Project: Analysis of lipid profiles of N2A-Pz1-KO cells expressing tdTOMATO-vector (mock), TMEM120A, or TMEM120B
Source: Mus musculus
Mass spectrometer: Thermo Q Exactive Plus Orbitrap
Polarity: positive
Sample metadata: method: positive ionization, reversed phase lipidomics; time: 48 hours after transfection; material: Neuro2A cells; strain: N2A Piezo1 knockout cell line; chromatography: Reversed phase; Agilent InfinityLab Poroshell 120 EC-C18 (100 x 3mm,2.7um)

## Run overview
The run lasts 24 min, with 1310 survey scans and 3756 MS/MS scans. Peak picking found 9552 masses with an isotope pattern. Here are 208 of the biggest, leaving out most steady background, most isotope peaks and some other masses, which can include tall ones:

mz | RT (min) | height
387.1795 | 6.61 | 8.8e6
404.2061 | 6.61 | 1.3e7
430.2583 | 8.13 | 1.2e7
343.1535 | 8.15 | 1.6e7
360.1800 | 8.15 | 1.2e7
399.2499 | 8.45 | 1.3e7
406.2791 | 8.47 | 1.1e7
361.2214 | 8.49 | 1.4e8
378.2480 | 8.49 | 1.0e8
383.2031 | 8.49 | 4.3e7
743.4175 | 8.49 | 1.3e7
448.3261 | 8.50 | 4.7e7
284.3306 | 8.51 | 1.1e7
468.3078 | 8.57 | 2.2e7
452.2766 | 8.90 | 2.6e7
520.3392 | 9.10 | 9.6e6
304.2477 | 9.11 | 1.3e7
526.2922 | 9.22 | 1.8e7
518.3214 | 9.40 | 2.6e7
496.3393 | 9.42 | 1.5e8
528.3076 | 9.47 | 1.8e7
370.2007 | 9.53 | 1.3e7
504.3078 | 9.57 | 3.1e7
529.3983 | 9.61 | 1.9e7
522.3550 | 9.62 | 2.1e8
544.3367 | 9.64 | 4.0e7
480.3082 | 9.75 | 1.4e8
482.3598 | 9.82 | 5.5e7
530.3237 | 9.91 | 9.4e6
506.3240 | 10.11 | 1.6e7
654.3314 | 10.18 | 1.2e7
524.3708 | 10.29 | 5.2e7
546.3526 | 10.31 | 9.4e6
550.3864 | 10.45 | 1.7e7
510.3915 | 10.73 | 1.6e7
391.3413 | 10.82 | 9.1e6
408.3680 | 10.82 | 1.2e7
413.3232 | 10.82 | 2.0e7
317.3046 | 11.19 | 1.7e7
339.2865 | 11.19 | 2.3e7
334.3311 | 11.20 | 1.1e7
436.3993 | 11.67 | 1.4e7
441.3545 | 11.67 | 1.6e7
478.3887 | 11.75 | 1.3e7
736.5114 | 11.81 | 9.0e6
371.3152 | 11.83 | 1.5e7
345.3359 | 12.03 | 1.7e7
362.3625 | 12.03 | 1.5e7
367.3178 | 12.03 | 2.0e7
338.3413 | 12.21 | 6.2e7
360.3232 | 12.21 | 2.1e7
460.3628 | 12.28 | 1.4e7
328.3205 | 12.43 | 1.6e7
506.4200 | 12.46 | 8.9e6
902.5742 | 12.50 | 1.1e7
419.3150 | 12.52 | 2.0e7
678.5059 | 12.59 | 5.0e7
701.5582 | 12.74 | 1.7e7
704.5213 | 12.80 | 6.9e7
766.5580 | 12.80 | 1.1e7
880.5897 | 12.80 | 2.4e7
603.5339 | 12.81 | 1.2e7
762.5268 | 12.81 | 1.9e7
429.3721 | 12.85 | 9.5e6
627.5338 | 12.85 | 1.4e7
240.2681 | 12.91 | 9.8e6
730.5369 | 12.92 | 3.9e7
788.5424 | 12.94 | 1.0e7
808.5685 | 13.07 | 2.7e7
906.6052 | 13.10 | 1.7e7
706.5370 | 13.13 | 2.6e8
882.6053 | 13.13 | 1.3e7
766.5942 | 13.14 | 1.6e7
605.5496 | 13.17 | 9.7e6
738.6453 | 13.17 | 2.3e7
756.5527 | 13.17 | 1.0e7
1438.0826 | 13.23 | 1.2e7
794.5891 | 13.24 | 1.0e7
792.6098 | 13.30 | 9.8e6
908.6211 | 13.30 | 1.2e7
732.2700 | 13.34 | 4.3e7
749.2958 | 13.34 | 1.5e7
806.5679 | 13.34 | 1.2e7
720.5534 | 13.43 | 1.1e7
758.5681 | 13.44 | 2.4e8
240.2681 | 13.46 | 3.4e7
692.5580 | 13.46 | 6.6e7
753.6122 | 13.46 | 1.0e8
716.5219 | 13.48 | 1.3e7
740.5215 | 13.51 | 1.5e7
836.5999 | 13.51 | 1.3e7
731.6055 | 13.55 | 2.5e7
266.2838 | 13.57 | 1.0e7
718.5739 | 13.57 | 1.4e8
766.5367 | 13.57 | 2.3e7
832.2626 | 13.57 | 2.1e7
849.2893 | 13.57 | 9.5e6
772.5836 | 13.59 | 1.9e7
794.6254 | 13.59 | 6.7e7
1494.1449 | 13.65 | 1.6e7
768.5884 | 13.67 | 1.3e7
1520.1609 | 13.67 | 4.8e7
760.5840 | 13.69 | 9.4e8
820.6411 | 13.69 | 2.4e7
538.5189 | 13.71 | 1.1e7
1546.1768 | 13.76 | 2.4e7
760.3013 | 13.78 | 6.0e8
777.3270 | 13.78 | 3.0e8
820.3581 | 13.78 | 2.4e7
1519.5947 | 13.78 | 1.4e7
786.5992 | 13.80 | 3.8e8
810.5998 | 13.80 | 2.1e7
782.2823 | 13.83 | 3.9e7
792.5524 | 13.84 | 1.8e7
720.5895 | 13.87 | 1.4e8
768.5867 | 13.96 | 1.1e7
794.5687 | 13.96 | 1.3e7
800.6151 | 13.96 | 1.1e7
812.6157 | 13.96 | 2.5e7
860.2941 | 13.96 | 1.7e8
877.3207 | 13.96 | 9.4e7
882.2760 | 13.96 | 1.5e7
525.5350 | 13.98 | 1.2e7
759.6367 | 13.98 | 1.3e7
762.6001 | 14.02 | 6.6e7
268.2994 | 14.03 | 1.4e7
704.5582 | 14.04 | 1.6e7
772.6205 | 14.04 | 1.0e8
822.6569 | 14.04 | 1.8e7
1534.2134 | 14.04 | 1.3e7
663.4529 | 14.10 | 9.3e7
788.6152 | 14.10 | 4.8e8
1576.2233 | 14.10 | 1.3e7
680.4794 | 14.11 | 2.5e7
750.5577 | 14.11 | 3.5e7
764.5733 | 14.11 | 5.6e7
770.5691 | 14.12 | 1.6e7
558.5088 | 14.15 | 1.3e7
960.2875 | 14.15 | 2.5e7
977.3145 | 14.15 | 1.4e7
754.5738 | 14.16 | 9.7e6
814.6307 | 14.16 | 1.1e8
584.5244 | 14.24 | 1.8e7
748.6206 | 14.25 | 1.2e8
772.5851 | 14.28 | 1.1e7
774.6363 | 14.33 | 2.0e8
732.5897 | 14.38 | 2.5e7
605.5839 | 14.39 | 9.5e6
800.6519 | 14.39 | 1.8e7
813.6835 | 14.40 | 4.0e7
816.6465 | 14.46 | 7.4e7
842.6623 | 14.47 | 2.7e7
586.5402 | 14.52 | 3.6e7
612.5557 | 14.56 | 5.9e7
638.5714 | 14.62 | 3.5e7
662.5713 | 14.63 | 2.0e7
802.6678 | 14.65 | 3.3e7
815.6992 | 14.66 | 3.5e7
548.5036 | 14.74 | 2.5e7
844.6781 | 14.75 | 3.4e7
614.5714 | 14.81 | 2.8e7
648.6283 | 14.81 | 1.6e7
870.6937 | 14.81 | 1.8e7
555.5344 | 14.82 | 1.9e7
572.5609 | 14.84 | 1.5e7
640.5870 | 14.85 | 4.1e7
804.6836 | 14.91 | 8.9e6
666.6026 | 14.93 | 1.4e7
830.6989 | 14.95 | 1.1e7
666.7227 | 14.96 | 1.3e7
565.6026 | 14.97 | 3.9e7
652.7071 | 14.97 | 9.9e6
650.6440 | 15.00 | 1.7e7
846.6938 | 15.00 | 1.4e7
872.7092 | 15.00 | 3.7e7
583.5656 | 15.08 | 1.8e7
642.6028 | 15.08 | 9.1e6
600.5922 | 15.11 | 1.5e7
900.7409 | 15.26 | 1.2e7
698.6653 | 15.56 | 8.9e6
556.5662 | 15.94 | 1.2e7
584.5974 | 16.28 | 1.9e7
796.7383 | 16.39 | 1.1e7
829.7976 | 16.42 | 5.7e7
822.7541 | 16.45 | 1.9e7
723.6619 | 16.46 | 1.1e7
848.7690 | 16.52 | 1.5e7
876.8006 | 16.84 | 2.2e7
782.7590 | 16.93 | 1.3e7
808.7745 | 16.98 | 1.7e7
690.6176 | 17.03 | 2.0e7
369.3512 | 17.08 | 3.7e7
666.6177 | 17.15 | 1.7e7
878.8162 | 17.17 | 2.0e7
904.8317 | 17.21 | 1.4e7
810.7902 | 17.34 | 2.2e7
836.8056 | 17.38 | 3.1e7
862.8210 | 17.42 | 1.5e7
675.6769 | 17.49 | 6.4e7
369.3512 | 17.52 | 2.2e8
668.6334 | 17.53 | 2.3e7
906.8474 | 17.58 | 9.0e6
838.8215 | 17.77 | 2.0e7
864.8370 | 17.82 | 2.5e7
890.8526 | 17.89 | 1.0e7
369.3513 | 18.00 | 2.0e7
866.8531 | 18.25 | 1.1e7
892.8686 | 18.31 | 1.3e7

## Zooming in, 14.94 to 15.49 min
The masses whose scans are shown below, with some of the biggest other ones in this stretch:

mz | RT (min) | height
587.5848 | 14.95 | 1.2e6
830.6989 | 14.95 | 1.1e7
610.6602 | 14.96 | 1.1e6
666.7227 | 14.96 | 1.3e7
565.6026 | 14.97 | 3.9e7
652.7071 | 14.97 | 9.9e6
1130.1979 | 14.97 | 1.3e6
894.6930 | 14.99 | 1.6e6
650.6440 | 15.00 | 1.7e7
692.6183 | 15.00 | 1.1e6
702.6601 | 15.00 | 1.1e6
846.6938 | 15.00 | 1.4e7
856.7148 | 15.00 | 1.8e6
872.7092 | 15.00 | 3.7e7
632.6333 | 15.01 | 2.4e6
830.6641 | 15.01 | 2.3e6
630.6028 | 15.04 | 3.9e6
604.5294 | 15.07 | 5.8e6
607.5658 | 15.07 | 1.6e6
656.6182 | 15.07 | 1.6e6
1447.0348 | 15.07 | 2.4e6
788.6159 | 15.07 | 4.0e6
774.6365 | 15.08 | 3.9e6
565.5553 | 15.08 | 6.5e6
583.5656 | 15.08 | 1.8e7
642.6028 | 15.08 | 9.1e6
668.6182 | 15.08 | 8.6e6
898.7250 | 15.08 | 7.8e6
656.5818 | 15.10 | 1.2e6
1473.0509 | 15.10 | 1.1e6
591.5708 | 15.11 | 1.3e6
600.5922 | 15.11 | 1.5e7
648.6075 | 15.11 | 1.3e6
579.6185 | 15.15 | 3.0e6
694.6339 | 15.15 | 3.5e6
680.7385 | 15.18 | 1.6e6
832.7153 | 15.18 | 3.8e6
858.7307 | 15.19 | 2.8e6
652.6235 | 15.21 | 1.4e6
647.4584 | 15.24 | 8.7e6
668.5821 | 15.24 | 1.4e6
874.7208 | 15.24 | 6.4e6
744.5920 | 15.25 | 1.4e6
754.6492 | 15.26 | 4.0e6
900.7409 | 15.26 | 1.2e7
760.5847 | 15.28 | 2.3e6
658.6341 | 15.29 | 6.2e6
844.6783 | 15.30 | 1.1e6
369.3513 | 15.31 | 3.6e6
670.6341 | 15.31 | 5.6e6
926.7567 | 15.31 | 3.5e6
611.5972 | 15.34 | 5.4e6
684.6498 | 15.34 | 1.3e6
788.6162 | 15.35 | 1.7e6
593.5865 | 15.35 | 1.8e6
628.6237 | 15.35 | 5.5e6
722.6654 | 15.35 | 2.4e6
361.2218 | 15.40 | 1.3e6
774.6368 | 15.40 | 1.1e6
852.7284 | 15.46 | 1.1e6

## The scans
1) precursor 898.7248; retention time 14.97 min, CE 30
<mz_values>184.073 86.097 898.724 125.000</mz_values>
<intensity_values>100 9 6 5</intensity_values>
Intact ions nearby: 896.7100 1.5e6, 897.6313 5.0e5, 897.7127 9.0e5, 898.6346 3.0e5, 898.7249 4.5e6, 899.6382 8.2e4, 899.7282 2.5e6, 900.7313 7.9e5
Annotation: Level 3: PC 44:2 | C52H100NO8P | [M+H]+.
Fragment ions:
  86.097 C5H12N+
  125.000 C2H6O4P+
  184.073 C5H15NO4P+
  898.724 precursor

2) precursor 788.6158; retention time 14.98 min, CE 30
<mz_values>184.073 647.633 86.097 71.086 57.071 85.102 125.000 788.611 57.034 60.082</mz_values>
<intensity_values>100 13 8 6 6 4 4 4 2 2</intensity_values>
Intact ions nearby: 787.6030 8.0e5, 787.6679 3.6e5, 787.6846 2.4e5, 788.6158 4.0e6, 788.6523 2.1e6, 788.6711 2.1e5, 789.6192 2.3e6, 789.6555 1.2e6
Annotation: phosphatidylcholine; PC 36:1; C44H86NO8P; [M+H]+. Only the total of carbons and double bonds is known.
Fragment ions:
  57.071 C4H9+
  71.086 C5H11+
  85.102 C6H13+
  86.097 C5H12N+
  184.073 C5H15NO4P+
  788.611 precursor

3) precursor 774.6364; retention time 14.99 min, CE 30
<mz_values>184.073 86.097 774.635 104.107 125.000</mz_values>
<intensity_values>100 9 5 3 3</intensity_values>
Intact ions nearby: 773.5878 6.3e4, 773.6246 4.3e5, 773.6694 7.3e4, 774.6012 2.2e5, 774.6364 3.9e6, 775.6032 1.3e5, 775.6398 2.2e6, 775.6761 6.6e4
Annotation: Level 3: PC O-36:1 | C44H88NO7P | [M+H]+.
Fragment ions:
  86.097 C5H12N+
  184.073 C5H15NO4P+
  774.635 precursor

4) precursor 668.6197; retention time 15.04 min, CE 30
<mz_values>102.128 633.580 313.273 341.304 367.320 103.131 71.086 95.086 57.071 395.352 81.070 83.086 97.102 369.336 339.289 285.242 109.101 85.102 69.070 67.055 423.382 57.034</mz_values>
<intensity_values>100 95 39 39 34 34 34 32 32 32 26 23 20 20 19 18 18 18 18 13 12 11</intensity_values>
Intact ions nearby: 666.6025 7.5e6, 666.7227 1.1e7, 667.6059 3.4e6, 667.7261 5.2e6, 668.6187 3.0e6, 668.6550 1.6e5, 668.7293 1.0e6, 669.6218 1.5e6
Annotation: Ion formula C41H82NO5+; adduct and structure open. Class: Glycerolipids.
Fragment ions:
  57.034 C3H5O+
  57.071 C4H9+
  67.055 C5H7+
  69.070 C5H9+
  71.086 C5H11+
  81.070 C6H9+
  83.086 C6H11+
  85.102 C6H13+
  95.086 C7H11+
  97.102 C7H13+
  109.101 C8H13+
  285.242 C17H33O3+
  395.352 C25H47O3+

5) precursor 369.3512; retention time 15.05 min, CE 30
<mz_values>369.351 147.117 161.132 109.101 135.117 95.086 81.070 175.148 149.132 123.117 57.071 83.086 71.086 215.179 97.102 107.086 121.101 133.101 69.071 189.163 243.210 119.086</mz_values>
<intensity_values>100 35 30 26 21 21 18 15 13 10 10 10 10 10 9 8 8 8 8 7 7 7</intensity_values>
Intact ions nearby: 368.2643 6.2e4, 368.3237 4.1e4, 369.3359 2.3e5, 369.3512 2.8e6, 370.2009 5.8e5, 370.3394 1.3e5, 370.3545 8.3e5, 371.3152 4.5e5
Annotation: Ion formula C27H45+; adduct and structure open. Class: Steroids and steroid derivatives. Possibly formed in the source.
Fragment ions:
  57.071 C4H9+
  69.071 C5H9+
  71.086 C5H11+
  81.070 C6H9+
  83.086 C6H11+
  95.086 C7H11+
  97.102 C7H13+
  107.086 C8H11+
  109.101 C8H13+
  119.086 C9H11+
  121.101 C9H13+
  123.117 C9H15+
  133.101 C10H13+
  135.117 C10H15+
  147.117 C11H15+
  149.132 C11H17+
  161.132 C12H17+
  175.148 C13H19+
  189.163 C14H21+
  215.179 C16H23+
  369.351 precursor

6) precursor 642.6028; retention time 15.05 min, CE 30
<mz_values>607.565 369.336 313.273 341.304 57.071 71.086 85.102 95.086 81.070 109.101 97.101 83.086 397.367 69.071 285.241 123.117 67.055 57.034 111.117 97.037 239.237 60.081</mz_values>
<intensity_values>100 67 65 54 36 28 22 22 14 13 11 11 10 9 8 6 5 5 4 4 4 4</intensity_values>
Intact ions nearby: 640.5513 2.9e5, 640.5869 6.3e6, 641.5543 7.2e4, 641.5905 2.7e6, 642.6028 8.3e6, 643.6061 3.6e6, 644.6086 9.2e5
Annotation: Level 3: DG 36:0 | C39H76O5 | [M+NH4]+.
Fragment ions:
  57.034 C3H5O+
  57.071 C4H9+
  67.055 C5H7+
  69.071 C5H9+
  71.086 C5H11+
  81.070 C6H9+
  83.086 C6H11+
  85.102 C6H13+
  95.086 C7H11+
  97.101 C7H13+
  109.101 C8H13+
  123.117 C9H15+

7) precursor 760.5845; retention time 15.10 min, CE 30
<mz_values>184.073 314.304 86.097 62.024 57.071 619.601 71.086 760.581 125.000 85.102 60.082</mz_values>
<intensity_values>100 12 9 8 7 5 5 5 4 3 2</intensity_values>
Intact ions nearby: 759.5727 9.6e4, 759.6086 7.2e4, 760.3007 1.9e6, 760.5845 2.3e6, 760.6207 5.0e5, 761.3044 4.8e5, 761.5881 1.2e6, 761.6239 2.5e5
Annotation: Ion C42H83NO8P+, likely [M+H]+ of C42H82NO8P; structure open. Class: Glycerophospholipids.
Fragment ions:
  57.071 C4H9+
  62.024 CH4NO2+
  71.086 C5H11+
  86.097 C5H12N+
  184.073 C5H15NO4P+
  760.581 precursor

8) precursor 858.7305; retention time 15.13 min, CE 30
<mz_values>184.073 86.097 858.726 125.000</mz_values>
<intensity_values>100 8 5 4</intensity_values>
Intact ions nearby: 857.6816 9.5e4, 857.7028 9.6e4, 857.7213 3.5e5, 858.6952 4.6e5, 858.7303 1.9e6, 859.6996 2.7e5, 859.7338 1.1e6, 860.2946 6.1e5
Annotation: Level 3: PC O-42:1 | C50H100NO7P | [M+H]+. Only the total of carbons and double bonds is known.
Fragment ions:
  86.097 C5H12N+
  184.073 C5H15NO4P+
  858.726 precursor

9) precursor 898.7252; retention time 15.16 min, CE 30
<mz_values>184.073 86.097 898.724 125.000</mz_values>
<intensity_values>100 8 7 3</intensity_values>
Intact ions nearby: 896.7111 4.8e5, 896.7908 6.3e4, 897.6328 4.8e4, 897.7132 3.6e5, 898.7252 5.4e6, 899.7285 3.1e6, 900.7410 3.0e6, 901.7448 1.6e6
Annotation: Ion C52H101NO8P+, likely [M+H]+ of C52H100NO8P; structure open. Class: Glycerophospholipids.
Fragment ions:
  86.097 C5H12N+
  184.073 C5H15NO4P+
  898.724 precursor

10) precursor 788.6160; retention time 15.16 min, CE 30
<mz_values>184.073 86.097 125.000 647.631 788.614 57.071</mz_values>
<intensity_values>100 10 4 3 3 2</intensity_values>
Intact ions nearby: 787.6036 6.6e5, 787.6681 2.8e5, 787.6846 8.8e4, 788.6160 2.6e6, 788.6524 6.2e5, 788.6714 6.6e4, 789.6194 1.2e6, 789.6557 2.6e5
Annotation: Level 3: PC 36:1 | C44H86NO8P | [M+H]+.
Fragment ions:
  86.097 C5H12N+
  184.073 C5H15NO4P+
  788.614 precursor

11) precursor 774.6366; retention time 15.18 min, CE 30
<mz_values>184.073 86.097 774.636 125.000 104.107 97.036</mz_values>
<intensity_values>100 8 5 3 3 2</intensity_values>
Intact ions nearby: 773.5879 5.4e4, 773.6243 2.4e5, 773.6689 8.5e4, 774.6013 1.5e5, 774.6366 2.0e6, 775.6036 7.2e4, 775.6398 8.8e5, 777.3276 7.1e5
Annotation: Lipid: PC O-36:1 (C44H88NO7P, [M+H]+).
Fragment ions:
  86.097 C5H12N+
  184.073 C5H15NO4P+
  774.636 precursor

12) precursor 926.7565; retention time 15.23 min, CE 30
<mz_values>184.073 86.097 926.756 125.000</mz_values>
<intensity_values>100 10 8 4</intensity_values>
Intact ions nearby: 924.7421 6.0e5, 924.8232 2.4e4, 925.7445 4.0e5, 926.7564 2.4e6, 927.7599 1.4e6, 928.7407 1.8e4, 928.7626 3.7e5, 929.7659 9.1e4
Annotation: [M+H]+ of PC 46:2, C54H104NO8P.
Fragment ions:
  86.097 C5H12N+
  125.000 C2H6O4P+
  184.073 C5H15NO4P+
  926.756 precursor

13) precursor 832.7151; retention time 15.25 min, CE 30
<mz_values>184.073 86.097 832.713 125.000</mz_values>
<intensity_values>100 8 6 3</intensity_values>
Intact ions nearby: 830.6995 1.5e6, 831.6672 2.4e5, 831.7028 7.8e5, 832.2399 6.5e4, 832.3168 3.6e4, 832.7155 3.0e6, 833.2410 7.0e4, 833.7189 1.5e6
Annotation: Lipid: PC O-40:0 (C48H98NO7P, [M+H]+). Sum composition; the individual chains are not resolved.
Fragment ions:
  86.097 C5H12N+
  184.073 C5H15NO4P+
  832.713 precursor

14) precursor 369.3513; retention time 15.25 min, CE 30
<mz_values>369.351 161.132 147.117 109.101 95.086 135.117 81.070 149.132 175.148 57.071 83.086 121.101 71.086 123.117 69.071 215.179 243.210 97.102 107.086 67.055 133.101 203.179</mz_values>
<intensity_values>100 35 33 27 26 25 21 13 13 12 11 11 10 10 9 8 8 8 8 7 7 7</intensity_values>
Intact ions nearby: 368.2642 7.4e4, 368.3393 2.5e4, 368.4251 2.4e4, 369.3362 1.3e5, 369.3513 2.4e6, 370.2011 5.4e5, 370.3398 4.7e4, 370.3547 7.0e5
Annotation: Ion formula C27H45+; adduct and structure open. Class: Steroids and steroid derivatives. Possibly formed in the source.
Fragment ions:
  57.071 C4H9+
  67.055 C5H7+
  69.071 C5H9+
  71.086 C5H11+
  81.070 C6H9+
  83.086 C6H11+
  95.086 C7H11+
  97.102 C7H13+
  107.086 C8H11+
  109.101 C8H13+
  121.101 C9H13+
  123.117 C9H15+
  133.101 C10H13+
  135.117 C10H15+
  147.117 C11H15+
  149.132 C11H17+
  161.132 C12H17+
  175.148 C13H19+
  203.179 C15H23+
  215.179 C16H23+
  369.351 precursor

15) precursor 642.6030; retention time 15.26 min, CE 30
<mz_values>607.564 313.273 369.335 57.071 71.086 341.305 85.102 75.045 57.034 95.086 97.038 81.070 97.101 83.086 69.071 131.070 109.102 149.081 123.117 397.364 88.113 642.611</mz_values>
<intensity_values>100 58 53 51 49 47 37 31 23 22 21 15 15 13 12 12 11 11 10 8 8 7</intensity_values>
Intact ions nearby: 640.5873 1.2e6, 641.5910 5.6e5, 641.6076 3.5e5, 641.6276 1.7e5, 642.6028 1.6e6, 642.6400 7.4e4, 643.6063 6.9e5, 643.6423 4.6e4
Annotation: diacylglycerol; DG 36:0; C39H76O5; [M+NH4]+.
Fragment ions:
  57.034 C3H5O+
  57.071 C4H9+
  69.071 C5H9+
  71.086 C5H11+
  75.045 C3H7O2+
  81.070 C6H9+
  83.086 C6H11+
  85.102 C6H13+
  88.113 C5H14N+
  95.086 C7H11+
  97.101 C7H13+
  109.102 C8H13+
  123.117 C9H15+
  131.070 C6H11O3+
  149.081 C6H13O4+
  642.611 precursor

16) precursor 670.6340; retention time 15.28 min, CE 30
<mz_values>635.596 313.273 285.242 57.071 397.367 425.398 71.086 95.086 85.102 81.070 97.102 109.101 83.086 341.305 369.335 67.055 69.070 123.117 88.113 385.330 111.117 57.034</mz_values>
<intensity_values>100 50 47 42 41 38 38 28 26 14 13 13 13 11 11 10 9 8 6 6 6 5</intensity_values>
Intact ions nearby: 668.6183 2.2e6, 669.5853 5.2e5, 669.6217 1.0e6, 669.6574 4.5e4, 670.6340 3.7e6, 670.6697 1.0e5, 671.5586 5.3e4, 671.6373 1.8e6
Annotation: Lipid: DG 38:0 (C41H80O5, [M+NH4]+).
Fragment ions:
  57.034 C3H5O+
  57.071 C4H9+
  67.055 C5H7+
  69.070 C5H9+
  71.086 C5H11+
  81.070 C6H9+
  83.086 C6H11+
  85.102 C6H13+
  88.113 C5H14N+
  95.086 C7H11+
  97.102 C7H13+
  109.101 C8H13+
  111.117 C8H15+
  123.117 C9H15+
  341.305 C21H41O3+

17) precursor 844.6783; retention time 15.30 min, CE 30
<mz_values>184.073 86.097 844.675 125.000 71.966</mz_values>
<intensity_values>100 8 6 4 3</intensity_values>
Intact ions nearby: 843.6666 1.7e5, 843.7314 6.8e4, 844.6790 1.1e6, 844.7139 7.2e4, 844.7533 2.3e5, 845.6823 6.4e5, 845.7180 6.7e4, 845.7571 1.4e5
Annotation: Level 3: PC 40:1 | C48H94NO8P | [M+H]+.
Fragment ions:
  86.097 C5H12N+
  184.073 C5H15NO4P+
  844.675 precursor

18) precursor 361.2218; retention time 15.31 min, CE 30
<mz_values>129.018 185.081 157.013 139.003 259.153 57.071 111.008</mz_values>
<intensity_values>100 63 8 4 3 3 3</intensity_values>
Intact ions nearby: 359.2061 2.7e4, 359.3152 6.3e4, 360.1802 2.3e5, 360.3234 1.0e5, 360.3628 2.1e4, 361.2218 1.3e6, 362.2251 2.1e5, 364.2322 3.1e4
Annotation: C18H32O7, seen as [M+H]+. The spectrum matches Tributyl citrate, CCCCOC(=O)CC(O)(CC(=O)OCCCC)C(=O)OCCCC (MSI level 2). Class: Organic acids and derivatives / Carboxylic acids and derivatives.
Fragment ions:
  57.071 C4H9+ (*CCCC)
  111.008 C5H3O3+
  129.018 C5H5O4+
  157.013 C6H5O5+
  185.081 C9H13O4+

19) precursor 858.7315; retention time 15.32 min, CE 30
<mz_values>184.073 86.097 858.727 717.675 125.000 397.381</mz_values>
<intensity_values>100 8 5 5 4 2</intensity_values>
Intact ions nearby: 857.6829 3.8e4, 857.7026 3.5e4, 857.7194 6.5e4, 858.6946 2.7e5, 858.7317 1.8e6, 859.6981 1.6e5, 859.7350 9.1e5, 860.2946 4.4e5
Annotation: [M+H]+ of PC O-42:1, C50H100NO7P (rule-based lipid annotation).
Fragment ions:
  86.097 C5H12N+
  184.073 C5H15NO4P+
  858.727 precursor

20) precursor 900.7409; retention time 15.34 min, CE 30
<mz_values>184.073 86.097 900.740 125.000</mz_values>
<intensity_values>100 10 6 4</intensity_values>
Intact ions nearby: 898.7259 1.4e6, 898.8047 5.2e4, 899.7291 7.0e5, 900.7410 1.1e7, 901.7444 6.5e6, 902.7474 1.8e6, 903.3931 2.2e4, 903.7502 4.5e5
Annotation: Ion C52H103NO8P+, likely [M+H]+ of C52H102NO8P; structure open. Class: Glycerophospholipids.
Fragment ions:
  86.097 C5H12N+
  125.000 C2H6O4P+
  184.073 C5H15NO4P+
  900.740 precursor

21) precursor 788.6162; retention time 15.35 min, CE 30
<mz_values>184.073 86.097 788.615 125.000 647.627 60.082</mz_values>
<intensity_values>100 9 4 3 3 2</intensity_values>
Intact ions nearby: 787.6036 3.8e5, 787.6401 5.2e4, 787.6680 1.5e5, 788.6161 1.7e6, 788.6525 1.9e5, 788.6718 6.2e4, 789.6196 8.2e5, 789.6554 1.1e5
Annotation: Level 3: PC 36:1 | C44H86NO8P | [M+H]+.
Fragment ions:
  86.097 C5H12N+
  184.073 C5H15NO4P+
  788.615 precursor

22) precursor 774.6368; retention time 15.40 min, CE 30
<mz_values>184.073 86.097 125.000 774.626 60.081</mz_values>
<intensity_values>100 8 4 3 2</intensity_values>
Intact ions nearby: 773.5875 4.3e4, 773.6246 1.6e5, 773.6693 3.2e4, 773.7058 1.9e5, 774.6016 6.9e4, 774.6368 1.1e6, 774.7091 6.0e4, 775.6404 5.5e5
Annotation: [M+H]+ of PC O-36:1, C44H88NO7P (rule-based lipid annotation).
Fragment ions:
  86.097 C5H12N+
  125.000 C2H6O4P+
  184.073 C5H15NO4P+

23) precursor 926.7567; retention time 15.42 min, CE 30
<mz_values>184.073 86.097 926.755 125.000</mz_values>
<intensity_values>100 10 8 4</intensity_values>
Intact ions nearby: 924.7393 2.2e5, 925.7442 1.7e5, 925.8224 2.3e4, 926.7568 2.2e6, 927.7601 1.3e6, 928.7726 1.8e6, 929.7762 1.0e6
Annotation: [M+H]+ of PC 46:2, C54H104NO8P.
Fragment ions:
  86.097 C5H12N+
  125.000 C2H6O4P+
  184.073 C5H15NO4P+
  926.755 precursor

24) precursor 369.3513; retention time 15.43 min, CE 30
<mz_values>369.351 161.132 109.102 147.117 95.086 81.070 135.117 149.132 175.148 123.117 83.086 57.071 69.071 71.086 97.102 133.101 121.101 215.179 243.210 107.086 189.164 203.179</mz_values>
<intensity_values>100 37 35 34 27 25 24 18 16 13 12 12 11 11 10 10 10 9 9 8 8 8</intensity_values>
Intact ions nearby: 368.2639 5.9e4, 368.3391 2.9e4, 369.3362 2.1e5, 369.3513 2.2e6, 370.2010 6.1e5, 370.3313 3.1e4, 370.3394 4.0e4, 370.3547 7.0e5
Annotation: Ion formula C27H45+; adduct and structure open. Class: Steroids and steroid derivatives.
Candidates, with the chance of each:
  Cholestan-3-One, CC(C)CCCC(C)C1CCC2C3CCC4CC(=O)CCC4(C)C3CCC12C as [M+H-H2O]+ (18%)
  5-beta-cholestan-3-beta,6-beta-diol, CC(C)CCCC(C)C1CCC2C3CC(O)C4CC(O)CCC4(C)C3CCC12C as [M+H-2H2O]+ (7%)
  5beta-cholestane-3alpha,7alpha-diol, CC(C)CCCC(C)C1CCC2C3C(O)CC4CC(O)CCC4(C)C3CCC12C as [M+H-2H2O]+ (6%)
  5alpha-Hydroxycholesterol, CC(C)CCCC(C)C1CCC2C3CCC4(O)CC(O)CCC4(C)C3CCC12C as [M+H-2H2O]+ (6%)
  CC(C)CCCC(C)C1CCC2C3CCC4CC(O)CC(O)C4(C)C3CCC12C as [M+H-2H2O]+ (5%)
  none of these (58%)
Fragment ions:
  57.071 C4H9+
  69.071 C5H9+
  71.086 C5H11+
  81.070 C6H9+
  83.086 C6H11+
  95.086 C7H11+
  97.102 C7H13+
  107.086 C8H11+
  109.102 C8H13+
  121.101 C9H13+
  123.117 C9H15+
  133.101 C10H13+
  135.117 C10H15+
  147.117 C11H15+
  149.132 C11H17+
  161.132 C12H17+
  175.148 C13H19+
  189.164 C14H21+
  203.179 C15H23+
  369.351 precursor

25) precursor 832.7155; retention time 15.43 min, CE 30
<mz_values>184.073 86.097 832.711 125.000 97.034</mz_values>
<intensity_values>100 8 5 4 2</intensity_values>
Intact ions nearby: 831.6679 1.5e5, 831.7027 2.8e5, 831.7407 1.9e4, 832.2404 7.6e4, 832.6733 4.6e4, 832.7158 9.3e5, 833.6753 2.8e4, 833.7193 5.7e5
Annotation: ether phosphatidylcholine; PC O-40:0; C48H98NO7P; [M+H]+.
Fragment ions:
  86.097 C5H12N+
  184.073 C5H15NO4P+
  832.711 precursor

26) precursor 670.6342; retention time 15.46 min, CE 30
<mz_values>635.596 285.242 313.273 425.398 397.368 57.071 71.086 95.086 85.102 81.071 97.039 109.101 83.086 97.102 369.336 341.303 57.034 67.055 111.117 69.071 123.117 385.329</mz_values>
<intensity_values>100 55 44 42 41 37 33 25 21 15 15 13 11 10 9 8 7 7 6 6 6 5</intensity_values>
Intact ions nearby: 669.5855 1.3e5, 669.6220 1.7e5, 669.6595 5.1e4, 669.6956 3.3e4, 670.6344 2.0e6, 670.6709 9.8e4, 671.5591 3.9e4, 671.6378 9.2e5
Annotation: [M+NH4]+ of DG 38:0, C41H80O5 (rule-based lipid annotation).
Fragment ions:
  57.034 C3H5O+
  57.071 C4H9+
  67.055 C5H7+
  69.071 C5H9+
  71.086 C5H11+
  81.071 C6H9+
  83.086 C6H11+
  85.102 C6H13+
  95.086 C7H11+
  97.102 C7H13+
  109.101 C8H13+
  111.117 C8H15+
  123.117 C9H15+
  397.368 C25H49O3+

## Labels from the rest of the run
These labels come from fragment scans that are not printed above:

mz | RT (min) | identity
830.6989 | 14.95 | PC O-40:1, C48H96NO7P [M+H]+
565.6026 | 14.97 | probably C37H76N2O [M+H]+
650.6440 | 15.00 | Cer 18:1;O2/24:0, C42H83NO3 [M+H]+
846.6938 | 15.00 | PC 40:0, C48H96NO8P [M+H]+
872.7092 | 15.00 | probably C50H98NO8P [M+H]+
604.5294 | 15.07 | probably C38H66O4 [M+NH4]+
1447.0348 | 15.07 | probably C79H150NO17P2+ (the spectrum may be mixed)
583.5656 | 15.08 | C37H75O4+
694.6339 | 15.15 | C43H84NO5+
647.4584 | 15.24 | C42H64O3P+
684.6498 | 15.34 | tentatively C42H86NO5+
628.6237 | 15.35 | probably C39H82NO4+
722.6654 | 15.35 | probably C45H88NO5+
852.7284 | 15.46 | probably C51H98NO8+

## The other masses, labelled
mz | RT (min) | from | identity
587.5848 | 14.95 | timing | probably [M+Na]+ of the molecule that gives 565.6026 (C37H76N2O)
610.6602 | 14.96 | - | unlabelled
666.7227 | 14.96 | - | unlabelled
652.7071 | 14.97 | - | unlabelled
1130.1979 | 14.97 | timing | probably [2M+H]+ of the molecule that gives 565.6026 (C37H76N2O)
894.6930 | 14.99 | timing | probably [M+Na]+ of the molecule that gives 872.7092 (C50H98NO8P)
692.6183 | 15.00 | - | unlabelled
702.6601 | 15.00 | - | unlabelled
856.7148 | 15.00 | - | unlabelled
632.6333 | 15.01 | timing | probably [M+H-H2O]+ of the molecule that gives 650.6440 (Cer 18:1;O2/24:0)
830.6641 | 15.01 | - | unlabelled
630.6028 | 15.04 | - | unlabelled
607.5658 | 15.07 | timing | probably [M+H-H2O]+ of the molecule that gives 642.6028 (DG 36:0)
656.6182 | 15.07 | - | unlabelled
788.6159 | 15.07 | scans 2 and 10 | PC 36:1, C44H86NO8P [M+H]+
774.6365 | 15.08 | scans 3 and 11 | PC O-36:1, C44H88NO7P [M+H]+
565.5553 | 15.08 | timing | probably [M+H-H2O]+ of the molecule that gives 583.5656 (C37H74O4)
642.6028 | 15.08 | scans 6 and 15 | DG 36:0, C39H76O5 [M+NH4]+
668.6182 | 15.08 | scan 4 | C41H82NO5+
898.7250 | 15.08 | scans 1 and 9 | PC 44:2, C52H100NO8P [M+H]+
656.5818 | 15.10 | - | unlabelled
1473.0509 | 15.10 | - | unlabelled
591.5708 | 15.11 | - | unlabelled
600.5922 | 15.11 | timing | probably [M+NH4]+ of the molecule that gives 583.5656 (C37H74O4)
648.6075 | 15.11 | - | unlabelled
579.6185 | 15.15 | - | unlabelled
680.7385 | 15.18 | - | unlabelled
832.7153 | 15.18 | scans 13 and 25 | PC O-40:0, C48H98NO7P [M+H]+
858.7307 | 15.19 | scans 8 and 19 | PC O-42:1, C50H100NO7P [M+H]+
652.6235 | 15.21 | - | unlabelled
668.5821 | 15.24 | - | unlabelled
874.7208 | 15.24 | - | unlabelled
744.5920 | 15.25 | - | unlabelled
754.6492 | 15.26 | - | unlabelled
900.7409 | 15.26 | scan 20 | probably C52H102NO8P [M+H]+
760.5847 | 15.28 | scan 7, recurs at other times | probably C42H82NO8P [M+H]+ (perhaps background, or a peak's tail)
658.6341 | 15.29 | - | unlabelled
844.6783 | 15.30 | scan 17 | PC 40:1, C48H94NO8P [M+H]+
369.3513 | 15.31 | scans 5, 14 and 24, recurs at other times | C27H45+ (perhaps background, or a peak's tail)
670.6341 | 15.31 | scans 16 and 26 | DG 38:0, C41H80O5 [M+NH4]+
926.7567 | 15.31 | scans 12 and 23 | PC 46:2, C54H104NO8P [M+H]+
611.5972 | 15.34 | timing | probably [M+H]+ of the molecule that gives 628.6237 (C39H78O4)
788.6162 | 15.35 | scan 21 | PC 36:1, C44H86NO8P [M+H]+
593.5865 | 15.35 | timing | probably [M+H-H2O]+ of the molecule that gives 628.6237 (C39H78O4)
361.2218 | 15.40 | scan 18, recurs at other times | putatively Tributyl citrate, C18H32O7 [M+H]+, usually a lab contaminant (perhaps background, or a peak's tail)
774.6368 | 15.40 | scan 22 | PC O-36:1, C44H88NO7P [M+H]+

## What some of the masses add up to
- At 14.97 min, 3 masses probably come from one molecule, C37H76N2O: 565.6026 [M+H]+, 587.5848 [M+Na]+ and 1130.1979 [2M+H]+.
- At 15.00 min, 2 masses probably come from one molecule, Cer 18:1;O2/24:0 (C42H83NO3): 650.6440 [M+H]+ and 632.6333 [M+H-H2O]+.
- At 15.00 min, 2 masses probably come from one molecule, C50H98NO8P: 872.7092 [M+H]+ and 894.6930 [M+Na]+.
- At 15.08 min, 2 masses probably come from one molecule, DG 36:0 (C39H76O5): 642.6028 [M+NH4]+ and 607.5658 [M+H-H2O]+.
- At 15.08 min, 3 masses probably come from one molecule, C37H74O4: 583.5656 [M+H]+, 600.5922 [M+NH4]+ and 565.5553 [M+H-H2O]+.
- At 15.35 min, 3 masses probably come from one molecule, C39H78O4: 628.6237 [M+NH4]+, 611.5972 [M+H]+ and 593.5865 [M+H-H2O]+.